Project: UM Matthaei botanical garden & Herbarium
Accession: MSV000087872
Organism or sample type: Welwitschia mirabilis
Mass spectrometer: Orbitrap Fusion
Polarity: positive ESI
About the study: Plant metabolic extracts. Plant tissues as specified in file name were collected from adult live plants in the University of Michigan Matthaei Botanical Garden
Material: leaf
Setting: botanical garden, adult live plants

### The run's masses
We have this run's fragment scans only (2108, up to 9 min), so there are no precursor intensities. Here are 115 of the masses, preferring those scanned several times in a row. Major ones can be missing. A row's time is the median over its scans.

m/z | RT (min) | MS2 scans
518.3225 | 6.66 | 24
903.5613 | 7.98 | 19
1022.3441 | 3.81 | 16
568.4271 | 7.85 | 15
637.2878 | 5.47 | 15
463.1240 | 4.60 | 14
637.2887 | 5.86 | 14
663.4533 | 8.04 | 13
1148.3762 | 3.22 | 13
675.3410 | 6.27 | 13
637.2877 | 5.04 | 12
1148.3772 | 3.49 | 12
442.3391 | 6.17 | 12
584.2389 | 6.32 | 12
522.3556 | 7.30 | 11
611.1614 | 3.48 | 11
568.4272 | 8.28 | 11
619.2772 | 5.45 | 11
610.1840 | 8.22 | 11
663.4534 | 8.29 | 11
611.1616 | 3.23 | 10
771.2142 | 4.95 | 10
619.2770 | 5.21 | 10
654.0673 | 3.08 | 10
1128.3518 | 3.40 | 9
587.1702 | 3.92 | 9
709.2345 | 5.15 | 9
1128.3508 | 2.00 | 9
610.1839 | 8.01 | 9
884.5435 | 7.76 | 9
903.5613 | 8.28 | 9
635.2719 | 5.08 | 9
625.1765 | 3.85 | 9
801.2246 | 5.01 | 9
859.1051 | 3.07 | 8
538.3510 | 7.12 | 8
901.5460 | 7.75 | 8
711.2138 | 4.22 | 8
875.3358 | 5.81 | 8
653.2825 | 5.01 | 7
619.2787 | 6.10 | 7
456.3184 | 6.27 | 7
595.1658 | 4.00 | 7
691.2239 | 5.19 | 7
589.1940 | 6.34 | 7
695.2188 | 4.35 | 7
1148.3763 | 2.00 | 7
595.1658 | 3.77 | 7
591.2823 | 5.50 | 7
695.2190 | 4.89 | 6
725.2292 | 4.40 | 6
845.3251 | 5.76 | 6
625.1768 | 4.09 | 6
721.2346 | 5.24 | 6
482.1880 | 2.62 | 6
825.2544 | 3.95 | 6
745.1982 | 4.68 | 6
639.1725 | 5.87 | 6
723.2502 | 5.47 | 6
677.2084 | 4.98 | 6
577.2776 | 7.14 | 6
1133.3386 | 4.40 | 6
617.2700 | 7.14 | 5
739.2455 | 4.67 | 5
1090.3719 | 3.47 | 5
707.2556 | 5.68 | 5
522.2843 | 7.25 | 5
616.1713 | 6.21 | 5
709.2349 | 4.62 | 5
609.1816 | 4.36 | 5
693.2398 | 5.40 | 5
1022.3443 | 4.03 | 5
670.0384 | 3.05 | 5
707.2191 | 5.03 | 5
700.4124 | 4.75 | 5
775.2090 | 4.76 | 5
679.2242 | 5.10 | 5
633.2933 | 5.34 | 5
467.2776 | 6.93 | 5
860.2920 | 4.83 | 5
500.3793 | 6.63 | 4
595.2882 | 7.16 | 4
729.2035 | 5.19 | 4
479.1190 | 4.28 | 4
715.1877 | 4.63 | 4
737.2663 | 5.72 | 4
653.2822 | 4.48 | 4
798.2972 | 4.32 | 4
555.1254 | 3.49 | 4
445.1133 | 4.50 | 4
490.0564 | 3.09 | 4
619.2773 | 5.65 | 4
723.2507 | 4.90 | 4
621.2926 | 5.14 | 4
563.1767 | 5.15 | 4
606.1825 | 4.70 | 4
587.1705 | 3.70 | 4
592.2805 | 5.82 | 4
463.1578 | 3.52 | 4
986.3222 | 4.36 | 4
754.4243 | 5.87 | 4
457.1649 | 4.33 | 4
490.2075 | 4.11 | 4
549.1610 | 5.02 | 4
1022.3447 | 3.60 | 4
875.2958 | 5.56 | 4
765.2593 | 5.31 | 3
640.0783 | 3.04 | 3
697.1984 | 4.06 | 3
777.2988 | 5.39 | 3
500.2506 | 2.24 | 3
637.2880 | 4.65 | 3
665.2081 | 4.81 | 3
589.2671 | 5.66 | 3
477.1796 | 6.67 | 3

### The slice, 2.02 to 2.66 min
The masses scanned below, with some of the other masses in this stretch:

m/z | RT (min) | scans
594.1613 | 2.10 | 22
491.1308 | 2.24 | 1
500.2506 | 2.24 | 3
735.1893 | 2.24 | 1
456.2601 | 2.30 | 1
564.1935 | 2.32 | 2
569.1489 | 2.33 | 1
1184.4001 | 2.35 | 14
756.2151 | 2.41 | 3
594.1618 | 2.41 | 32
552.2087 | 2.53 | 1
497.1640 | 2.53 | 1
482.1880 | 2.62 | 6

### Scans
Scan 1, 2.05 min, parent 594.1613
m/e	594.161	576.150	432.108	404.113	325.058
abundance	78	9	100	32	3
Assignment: Mass differences fit C6H10O5 to 432.108. Formula candidates: C30H28NO12+, score 0.85. Assuming C30H28NO12+: assigned ions: 576.150 C30H26NO11+, 432.108 C24H18NO7+, 404.113 C23H18NO6+. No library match.

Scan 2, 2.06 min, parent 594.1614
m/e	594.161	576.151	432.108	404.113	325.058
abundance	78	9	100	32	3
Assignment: Mass differences fit C6H10O5 to 432.108. Formula candidates: C30H28NO12+, score 0.81. Assuming C30H28NO12+: peaks explained: 576.151 C30H26NO11+, 432.108 C24H18NO7+, 404.113 C23H18NO6+. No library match.

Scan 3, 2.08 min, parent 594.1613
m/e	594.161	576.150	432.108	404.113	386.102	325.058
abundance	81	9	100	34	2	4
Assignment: Mass differences fit C6H10O5 to 432.108. Formula candidates: C30H28NO12+, score 0.85. Assuming C30H28NO12+: peaks explained: 576.150 C30H26NO11+, 432.108 C24H18NO7+, 404.113 C23H18NO6+. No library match.

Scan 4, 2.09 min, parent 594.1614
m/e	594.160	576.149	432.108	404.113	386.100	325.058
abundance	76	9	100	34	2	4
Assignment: Mass differences fit C6H10O5 to 432.108. Formula candidates: C30H28NO12+, score 0.85. Top candidate: [M+H]+ of C30H27NO12. Assuming C30H28NO12+: fragments: 576.149 C30H26NO11+, 432.108 C24H18NO7+, 404.113 C23H18NO6+. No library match.

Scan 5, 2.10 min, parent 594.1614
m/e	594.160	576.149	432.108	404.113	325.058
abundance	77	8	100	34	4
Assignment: Mass differences fit C6H10O5 to 432.108. Formula candidates: C30H28NO12+, score 0.86. Assuming C30H28NO12+: fragment formulas: 576.149 C30H26NO11+, 432.108 C24H18NO7+, 404.113 C23H18NO6+. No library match.

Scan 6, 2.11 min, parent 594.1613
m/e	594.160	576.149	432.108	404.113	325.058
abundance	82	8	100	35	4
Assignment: Mass differences fit C6H10O5 to 432.108. Formula candidates: C30H28NO12+, score 0.81. Assuming C30H28NO12+: assigned product ions: 576.149 C30H26NO11+, 432.108 C24H18NO7+, 404.113 C23H18NO6+. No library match.

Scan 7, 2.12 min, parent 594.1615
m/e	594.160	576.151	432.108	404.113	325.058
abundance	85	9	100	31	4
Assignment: Mass differences fit C6H10O5 to 432.108. Formula candidates: C30H28NO12+, score 0.85. Assuming C30H28NO12+: peaks explained: 576.151 C30H26NO11+, 432.108 C24H18NO7+, 404.113 C23H18NO6+. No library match.

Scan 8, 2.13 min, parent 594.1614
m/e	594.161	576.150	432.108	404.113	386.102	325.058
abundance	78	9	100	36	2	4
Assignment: Mass differences fit C6H10O5 to 432.108. Formula candidates: C30H28NO12+, score 0.84. Assuming C30H28NO12+: peaks explained: 576.150 C30H26NO11+, 432.108 C24H18NO7+, 404.113 C23H18NO6+. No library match.

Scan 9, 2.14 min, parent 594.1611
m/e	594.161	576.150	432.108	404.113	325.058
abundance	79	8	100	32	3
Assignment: Mass differences fit C6H10O5 to 432.108. Formula candidates: C28H29NNaO12+, score 0.16. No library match.

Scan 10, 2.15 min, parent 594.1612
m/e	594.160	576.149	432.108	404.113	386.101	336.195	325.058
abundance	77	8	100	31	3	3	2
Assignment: Mass differences fit C6H10O5 to 432.108. Formula candidates: C30H28NO12+, score 0.83. Top candidate: [M+H]+ of C30H27NO12. Assuming C30H28NO12+: assigned product ions: 576.149 C30H26NO11+, 432.108 C24H18NO7+, 404.113 C23H18NO6+. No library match.

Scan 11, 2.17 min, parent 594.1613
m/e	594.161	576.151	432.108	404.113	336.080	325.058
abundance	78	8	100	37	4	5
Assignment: Mass differences fit C6H10O5 to 432.108. Formula candidates: C30H28NO12+, score 0.80. Top candidate: [M+H]+ of C30H27NO12. Assuming C30H28NO12+: assigned ions: 576.151 C30H26NO11+, 432.108 C24H18NO7+, 404.113 C23H18NO6+. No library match.

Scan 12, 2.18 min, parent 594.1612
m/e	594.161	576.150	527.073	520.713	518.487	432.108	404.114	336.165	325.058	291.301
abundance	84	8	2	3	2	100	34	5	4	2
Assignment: Mass differences fit C6H10O5 to 432.108. Formula candidates: C30H28NO12+, score 0.84. Top candidate: [M+H]+ of C30H27NO12. Assuming C30H28NO12+: fragments: 576.150 C30H26NO11+, 432.108 C24H18NO7+, 404.114 C23H18NO6+. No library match.

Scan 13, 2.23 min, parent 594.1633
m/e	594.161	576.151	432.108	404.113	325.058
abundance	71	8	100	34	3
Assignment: Formula candidates: C30H28NO12+, score 0.67. Assuming C30H28NO12+: assigned ions: 576.151 C30H26NO11+, 432.108 C24H18NO7+, 404.113 C23H18NO6+. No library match.

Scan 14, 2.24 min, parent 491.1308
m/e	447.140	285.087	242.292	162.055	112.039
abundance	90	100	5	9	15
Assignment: Mass differences fit CO2 to 447.140. By mass alone: 112.039 C5H6NO2+. Formula candidates: C22H23N2O11+, score 0.31. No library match.

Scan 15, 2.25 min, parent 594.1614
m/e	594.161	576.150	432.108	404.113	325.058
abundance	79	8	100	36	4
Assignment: Mass differences fit C6H10O5 to 432.108. Formula candidates: C30H28NO12+, score 0.85. Assuming C30H28NO12+: fragment formulas: 576.150 C30H26NO11+, 432.108 C24H18NO7+, 404.113 C23H18NO6+. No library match.

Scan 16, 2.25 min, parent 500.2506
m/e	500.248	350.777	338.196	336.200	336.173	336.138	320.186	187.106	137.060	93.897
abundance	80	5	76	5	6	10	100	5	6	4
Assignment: Ion C24H38NO10+, likely [M+H]+ of C24H37NO10; structure open. A better scan would help confirm this.
Peak assignments:
500.248 C24H38NO10+ (precursor)
338.196 C18H28NO5+
320.186 C18H26NO4+
137.060 C8H9O2+

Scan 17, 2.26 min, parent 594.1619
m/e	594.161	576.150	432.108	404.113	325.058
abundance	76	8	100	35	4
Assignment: Mass differences fit C6H10O5 to 432.108. Formula candidates: C30H28NO12+, score 0.84. Assuming C30H28NO12+: peaks explained: 576.150 C30H26NO11+, 432.108 C24H18NO7+, 404.113 C23H18NO6+. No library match.

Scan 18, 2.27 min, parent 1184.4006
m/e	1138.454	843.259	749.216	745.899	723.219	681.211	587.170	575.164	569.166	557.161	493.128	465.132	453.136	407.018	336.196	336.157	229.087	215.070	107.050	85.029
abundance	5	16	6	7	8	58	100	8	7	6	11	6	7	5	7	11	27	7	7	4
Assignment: Ion formula C60H66NO24+; adduct and structure open. Likely class: 2-arylbenzofuran flavonoids.
Peak assignments:
749.216 C31H41O21+
723.219 C26H43O23+
493.128 C30H21O7+
465.132 C29H21O6+
336.196 C22H26NO2+
336.157 C18H24O6+•
229.087 C14H13O3+
215.070 C13H11O3+
107.050 C7H7O+

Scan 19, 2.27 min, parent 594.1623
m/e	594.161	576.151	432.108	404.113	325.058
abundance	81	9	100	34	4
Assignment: Mass differences fit C6H10O5 to 432.108. Formula candidates: C30H28NO12+, score 0.76. Assuming C30H28NO12+: fragments: 576.151 C30H26NO11+, 432.108 C24H18NO7+, 404.113 C23H18NO6+. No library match.

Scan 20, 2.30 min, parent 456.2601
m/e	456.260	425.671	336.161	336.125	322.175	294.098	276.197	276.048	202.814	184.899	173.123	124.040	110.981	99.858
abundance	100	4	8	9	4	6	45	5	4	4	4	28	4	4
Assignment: Mass differences fit C6H12O6 to 276.197. By mass alone: 124.040 C6H6NO2+. No formula scored well. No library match.

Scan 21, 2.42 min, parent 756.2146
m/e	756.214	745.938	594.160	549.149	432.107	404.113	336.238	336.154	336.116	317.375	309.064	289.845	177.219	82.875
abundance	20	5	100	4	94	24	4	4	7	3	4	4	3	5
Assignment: Best ion formula, uncertain: C36H38NO17+.
Peak assignments:
756.214 C36H38NO17+ (precursor)
594.160 C30H28NO12+
432.107 C24H18NO7+
404.113 C23H18NO6+

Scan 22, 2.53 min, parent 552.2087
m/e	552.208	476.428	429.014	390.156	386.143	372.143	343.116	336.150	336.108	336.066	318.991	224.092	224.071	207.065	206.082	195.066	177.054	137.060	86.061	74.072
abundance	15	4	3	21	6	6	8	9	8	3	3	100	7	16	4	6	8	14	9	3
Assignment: Ion C26H34NO12+, likely [M+H]+ of C26H33NO12; structure open.
Peak assignments:
552.208 C26H34NO12+ (precursor)
390.156 C20H24NO7+
372.143 C20H22NO6+
336.108 C16H18NO7+
224.092 C11H14NO4+
224.071 C14H10NO2+
207.065 C11H11O4+
206.082 C11H12NO3+
195.066 C10H11O4+
177.054 C10H9O3+
137.060 C8H9O2+
86.061 C4H8NO+

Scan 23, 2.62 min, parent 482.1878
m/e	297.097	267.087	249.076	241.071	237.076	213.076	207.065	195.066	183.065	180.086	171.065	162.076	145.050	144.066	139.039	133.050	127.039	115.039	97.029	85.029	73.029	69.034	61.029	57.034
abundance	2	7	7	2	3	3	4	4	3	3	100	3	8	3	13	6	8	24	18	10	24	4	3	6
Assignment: Ion C19H32NO13+, likely [M+NH4]+ of C19H28O13; structure open. Likely class: Organooxygen compounds.
Structure candidates for C19H28O13 [M+NH4]+, most likely first:
COc1cc(OC2OC(COC3OCC(O)C(O)C3O)C(O)C(O)C2O)cc(OC)c1O (in silico) 15%
COc1cc(O)cc(OC)c1OC1OC(COC2OCC(O)C(O)C2O)C(O)C(O)C1O 8%
something else 77%
Peak assignments:
249.076 C13H13O5+
171.065 C8H11O4+
145.050 C6H9O4+
139.039 C7H7O3+
133.050 C5H9O4+
127.039 C6H7O3+
115.039 C5H7O3+
97.029 C5H5O2+
85.029 C4H5O2+
73.029 C3H5O2+
57.034 C3H5O+

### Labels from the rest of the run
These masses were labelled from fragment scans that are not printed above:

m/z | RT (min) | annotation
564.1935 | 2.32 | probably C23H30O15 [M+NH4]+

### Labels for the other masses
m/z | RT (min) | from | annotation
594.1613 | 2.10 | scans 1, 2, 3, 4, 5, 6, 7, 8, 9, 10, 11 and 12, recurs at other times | unknown (perhaps background, or a peak's tail)
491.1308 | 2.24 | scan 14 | unknown
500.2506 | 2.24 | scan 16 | probably C24H37NO10 [M+H]+
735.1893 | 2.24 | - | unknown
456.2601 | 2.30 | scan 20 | unknown
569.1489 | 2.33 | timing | probably [M+Na]+ of the molecule that gives 564.1935 (C23H30O15)
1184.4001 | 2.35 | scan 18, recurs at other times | C60H66NO24+ (perhaps background, or a peak's tail)
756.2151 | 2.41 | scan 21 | tentatively C36H38NO17+
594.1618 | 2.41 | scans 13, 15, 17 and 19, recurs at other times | unknown (perhaps background, or a peak's tail)
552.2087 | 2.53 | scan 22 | probably C26H33NO12 [M+H]+
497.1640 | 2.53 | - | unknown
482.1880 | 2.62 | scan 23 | probably C19H28O13 [M+NH4]+

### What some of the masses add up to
- At 2.32 min, 2 masses probably come from one molecule, C23H30O15: 564.1935 [M+NH4]+ and 569.1489 [M+Na]+.